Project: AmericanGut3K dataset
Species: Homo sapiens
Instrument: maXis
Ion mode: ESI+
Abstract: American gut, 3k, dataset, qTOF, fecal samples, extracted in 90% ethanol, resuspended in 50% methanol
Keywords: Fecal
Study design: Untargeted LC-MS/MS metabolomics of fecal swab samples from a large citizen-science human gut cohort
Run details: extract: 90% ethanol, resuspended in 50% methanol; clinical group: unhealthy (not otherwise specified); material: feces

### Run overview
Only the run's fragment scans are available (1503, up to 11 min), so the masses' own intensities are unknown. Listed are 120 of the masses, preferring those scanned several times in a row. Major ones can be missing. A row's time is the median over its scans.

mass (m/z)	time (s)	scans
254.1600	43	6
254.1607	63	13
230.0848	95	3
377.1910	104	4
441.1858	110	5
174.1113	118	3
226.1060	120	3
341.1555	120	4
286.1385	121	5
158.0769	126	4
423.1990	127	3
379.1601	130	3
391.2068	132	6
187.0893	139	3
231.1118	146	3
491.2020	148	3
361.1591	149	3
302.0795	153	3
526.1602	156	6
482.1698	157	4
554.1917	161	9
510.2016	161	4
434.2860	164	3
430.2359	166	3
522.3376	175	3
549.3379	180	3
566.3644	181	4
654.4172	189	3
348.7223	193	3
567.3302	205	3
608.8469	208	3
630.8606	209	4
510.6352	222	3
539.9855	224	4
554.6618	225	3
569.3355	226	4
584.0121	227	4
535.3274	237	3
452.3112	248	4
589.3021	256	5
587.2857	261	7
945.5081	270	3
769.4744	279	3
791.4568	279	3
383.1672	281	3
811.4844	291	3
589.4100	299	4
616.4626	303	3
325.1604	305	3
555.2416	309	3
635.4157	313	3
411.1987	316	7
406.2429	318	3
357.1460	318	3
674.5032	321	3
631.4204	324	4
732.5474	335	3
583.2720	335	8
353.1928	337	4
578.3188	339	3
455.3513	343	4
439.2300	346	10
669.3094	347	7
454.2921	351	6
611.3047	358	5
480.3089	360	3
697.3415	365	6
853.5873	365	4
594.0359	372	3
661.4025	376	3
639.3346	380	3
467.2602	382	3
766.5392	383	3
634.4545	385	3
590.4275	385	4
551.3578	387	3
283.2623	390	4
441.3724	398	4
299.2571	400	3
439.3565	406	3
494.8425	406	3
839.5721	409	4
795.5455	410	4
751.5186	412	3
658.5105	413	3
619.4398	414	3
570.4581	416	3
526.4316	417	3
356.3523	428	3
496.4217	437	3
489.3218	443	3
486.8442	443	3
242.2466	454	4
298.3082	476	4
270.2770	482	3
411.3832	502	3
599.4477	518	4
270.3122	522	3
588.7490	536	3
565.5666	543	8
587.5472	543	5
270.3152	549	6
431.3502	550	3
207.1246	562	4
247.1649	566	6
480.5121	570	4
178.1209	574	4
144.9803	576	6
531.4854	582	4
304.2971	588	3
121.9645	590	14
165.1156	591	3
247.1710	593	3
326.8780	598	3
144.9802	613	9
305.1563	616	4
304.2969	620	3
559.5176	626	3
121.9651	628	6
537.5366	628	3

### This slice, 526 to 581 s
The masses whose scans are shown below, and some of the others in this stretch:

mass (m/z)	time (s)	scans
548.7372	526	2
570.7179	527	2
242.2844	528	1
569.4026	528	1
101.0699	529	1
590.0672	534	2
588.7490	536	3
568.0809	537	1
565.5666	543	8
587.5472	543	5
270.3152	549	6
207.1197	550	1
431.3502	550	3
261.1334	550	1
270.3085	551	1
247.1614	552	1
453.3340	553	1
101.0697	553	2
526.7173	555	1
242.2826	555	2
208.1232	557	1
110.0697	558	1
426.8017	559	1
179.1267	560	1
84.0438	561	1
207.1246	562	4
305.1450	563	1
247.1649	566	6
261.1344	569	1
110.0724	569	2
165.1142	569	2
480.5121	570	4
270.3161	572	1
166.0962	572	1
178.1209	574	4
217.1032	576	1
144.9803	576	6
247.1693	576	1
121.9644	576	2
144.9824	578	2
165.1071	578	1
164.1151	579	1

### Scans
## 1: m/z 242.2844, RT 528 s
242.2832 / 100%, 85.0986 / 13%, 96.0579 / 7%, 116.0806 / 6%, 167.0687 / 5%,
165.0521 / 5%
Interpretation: Composition C16H36N+; not identified further.

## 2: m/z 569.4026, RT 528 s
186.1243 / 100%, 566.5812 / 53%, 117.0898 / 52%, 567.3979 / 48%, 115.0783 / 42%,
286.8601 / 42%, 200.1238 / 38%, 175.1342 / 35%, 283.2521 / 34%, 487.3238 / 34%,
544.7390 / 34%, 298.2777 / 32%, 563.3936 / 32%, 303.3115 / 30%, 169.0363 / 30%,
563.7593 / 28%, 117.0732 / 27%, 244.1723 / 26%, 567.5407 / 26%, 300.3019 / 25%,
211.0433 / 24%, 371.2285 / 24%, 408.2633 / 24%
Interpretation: Ion formula probably C30H58NaO8+. A better scan would help confirm this. Much of the strong signal is not assigned to this ion.

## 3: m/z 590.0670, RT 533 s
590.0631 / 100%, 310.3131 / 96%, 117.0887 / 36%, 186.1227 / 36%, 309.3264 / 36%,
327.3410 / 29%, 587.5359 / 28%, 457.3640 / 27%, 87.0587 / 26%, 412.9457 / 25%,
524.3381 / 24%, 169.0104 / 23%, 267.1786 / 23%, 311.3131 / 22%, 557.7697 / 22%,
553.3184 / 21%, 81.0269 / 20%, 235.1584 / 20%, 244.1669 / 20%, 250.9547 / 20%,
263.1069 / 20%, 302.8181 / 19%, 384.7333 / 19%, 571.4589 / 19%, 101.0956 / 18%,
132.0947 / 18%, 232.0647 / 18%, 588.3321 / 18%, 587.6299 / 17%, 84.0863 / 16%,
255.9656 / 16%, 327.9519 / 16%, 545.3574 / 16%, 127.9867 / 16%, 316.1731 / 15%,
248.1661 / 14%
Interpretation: Reads as inorganic or metal-containing ion. A better scan would help confirm this.

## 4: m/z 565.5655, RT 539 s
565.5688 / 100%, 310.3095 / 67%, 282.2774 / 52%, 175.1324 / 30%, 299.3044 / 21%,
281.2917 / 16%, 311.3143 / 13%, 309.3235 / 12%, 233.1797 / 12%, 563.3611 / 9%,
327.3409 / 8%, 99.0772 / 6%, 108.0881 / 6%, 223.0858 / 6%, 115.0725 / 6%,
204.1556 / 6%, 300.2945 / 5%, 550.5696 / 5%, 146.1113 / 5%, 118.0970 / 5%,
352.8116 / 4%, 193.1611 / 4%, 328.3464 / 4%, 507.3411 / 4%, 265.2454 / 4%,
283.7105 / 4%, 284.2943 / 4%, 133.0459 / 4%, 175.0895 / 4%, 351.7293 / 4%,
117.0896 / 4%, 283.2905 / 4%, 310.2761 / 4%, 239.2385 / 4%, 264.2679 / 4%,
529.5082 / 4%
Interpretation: Ion formula probably C36H73N2O2+.
Fragment ions: 264.2679 C18H34N+; 282.2774 C18H36NO+; 284.2943 C18H38NO+; 299.3044 C18H39N2O+; 310.3095 C20H40NO+; 565.5688 C36H73N2O2+ precursor
Structure candidates for C36H72N2O2 [M+H]+, most likely first: 37% N-[2-(hexadecanoylamino)ethyl]octadecanamide, CCCCCCCCCCCCCCCCCC(=O)NCCNC(=O)CCCCCCCCCCCCCCC; 6% N-[4-(hexadecanoylamino)butyl]hexadecanamide, CCCCCCCCCCCCCCCC(=O)NCCCCNC(=O)CCCCCCCCCCCCCCC; 57% not listed

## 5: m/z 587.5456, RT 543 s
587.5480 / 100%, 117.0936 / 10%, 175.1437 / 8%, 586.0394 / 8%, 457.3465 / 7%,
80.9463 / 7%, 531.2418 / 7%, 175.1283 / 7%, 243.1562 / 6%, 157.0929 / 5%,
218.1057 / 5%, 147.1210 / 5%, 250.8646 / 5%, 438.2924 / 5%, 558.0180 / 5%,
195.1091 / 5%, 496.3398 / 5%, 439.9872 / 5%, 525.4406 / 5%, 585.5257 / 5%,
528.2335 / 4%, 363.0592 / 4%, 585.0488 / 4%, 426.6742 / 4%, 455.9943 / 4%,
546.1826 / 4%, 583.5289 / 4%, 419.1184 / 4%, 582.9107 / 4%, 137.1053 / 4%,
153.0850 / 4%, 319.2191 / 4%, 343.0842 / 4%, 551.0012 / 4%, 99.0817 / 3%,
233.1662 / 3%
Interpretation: Ion formula probably C36H72N2NaO2+. Another ion of the same compound would help confirm this.

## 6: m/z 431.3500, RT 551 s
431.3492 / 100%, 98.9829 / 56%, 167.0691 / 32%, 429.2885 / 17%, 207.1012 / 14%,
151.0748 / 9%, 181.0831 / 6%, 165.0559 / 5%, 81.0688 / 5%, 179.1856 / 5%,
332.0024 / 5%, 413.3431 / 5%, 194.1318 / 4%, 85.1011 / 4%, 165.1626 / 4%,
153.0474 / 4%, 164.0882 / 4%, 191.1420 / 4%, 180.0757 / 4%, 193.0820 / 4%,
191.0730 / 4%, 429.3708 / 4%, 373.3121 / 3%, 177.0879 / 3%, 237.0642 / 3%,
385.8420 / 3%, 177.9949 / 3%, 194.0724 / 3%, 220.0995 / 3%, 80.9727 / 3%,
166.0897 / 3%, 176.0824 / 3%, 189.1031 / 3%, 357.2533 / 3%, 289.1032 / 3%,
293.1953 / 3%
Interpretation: Composition C28H47O3+; not identified further. A better scan would help confirm this.

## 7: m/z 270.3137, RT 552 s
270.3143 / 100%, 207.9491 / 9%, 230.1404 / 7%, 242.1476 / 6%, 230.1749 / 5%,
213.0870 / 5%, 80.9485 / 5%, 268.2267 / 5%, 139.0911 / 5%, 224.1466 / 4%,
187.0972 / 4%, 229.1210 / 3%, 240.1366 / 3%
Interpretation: Ion formula probably C18H40N+. A better scan would help confirm this.

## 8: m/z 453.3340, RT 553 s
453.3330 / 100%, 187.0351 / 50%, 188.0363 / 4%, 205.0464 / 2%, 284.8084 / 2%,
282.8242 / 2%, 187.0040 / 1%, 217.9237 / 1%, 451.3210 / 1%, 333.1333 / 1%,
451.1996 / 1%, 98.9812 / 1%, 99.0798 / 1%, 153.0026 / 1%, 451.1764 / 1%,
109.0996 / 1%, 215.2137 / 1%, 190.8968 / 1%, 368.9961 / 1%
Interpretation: Composition C30H45O3+; not identified further. A better scan would help confirm this.

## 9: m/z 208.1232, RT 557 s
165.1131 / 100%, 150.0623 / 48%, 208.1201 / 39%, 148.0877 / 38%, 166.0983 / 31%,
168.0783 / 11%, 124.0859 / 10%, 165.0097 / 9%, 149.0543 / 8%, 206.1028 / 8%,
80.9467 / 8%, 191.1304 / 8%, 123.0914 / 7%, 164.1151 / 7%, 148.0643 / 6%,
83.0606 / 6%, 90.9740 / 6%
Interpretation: No confident match or formula.

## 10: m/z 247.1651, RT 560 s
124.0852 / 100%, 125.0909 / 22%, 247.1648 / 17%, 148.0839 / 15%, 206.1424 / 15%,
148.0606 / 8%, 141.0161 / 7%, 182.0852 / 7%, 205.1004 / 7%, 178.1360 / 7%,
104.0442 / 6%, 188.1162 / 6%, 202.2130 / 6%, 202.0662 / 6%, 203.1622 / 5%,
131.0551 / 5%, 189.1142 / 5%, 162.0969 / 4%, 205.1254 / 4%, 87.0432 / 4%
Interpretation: Composition C12H19N6+; not identified further. A better scan would help confirm this. Much of the strong signal is not assigned to this ion.

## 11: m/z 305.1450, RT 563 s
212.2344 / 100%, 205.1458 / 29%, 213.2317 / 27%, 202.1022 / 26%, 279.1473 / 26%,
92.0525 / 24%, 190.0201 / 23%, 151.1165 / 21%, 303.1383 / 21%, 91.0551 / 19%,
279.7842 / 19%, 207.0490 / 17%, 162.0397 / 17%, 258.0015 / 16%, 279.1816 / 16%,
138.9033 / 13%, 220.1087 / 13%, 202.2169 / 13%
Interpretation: Ion formula probably C14H22N2NaO4+. A better scan would help confirm this.

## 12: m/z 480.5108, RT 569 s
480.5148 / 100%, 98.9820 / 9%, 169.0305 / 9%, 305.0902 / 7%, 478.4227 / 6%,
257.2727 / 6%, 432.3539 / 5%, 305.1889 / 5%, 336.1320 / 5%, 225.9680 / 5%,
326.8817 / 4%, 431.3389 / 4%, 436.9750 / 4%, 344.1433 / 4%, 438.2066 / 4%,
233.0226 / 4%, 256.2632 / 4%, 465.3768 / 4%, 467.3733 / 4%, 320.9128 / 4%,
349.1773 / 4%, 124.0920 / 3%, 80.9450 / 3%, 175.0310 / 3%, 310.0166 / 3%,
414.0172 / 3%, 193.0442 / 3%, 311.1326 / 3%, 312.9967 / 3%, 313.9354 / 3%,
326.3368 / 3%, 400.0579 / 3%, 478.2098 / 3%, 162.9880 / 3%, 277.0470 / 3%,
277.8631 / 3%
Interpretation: Ion formula probably C32H66NO+. A better scan would help confirm this.

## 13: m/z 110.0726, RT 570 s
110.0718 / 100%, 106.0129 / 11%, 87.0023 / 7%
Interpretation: Ion formula probably C5H8N3+.

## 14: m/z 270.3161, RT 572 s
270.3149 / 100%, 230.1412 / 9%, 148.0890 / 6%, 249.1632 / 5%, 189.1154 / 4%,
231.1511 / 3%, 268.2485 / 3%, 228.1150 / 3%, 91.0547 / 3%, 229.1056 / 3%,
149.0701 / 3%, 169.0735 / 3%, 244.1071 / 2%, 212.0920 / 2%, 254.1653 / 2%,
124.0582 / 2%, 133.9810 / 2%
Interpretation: Ion formula probably C18H40N+. A better scan would help confirm this.

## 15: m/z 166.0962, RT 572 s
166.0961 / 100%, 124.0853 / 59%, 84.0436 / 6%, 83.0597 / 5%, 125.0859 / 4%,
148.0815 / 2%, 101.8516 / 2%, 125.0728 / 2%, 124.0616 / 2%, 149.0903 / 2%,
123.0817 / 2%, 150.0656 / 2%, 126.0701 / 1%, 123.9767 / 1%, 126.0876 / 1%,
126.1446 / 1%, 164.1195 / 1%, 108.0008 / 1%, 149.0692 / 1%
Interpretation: Ion formula probably C8H12N3O+. A better scan would help confirm this.

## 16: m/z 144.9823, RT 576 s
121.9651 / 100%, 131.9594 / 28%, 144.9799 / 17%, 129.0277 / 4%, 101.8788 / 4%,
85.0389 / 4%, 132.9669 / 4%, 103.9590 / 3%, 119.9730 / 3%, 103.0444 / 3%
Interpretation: Reads as inorganic or metal-containing ion.

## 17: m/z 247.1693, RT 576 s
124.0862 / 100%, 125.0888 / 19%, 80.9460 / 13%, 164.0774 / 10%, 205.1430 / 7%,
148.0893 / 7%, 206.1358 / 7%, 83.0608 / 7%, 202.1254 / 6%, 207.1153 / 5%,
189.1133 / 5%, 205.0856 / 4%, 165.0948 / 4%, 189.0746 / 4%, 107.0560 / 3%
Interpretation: Ion formula probably C16H23O2+. A better scan would help confirm this. Much of the strong signal is not assigned to this ion.

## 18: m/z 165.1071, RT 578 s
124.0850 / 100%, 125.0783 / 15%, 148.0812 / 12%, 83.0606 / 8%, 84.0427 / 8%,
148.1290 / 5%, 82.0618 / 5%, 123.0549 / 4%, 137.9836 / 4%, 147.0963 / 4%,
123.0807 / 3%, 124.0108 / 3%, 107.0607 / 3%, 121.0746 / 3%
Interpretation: Mass differences fit NH3 to 148.0812.

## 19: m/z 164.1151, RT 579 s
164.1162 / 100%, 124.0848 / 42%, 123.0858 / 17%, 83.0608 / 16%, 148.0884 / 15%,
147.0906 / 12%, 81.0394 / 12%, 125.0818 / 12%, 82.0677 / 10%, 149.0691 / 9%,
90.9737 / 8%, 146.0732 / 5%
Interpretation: Fragments with one fitting formula: 83.0608 C4H7N2+.

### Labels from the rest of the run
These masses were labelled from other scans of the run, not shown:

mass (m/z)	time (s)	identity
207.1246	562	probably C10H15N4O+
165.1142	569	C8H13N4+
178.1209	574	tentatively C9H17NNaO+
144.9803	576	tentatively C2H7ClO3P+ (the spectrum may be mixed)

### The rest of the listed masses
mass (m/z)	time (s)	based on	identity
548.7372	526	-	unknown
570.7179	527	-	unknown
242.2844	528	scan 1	probably C16H36N+
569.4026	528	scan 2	tentatively C30H58NaO8+ (the spectrum may be mixed)
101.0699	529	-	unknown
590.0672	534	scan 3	probably an inorganic or metal-containing ion
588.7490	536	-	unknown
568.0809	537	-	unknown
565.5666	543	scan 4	tentatively C36H73N2O2+
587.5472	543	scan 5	tentatively C36H72N2NaO2+
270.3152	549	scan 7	tentatively C18H40N+
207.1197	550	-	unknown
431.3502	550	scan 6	probably C28H47O3+
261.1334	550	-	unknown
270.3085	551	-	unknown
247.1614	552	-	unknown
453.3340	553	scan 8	probably C30H45O3+
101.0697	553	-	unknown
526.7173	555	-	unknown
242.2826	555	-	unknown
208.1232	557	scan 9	unknown
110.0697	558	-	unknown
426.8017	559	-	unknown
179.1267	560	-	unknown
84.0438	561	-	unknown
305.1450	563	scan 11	tentatively C14H22N2NaO4+
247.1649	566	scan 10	probably C12H19N6+ (the spectrum may be mixed)
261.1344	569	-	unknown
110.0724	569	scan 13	tentatively C5H8N3+
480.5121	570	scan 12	tentatively C32H66NO+
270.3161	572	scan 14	tentatively C18H40N+
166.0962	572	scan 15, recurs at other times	tentatively C8H12N3O+ (perhaps background, or a peak's tail)
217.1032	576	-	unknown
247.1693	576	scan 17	tentatively C16H23O2+ (the spectrum may be mixed)
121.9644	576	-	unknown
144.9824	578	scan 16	probably an inorganic or metal-containing ion
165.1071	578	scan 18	unknown
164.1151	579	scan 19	unknown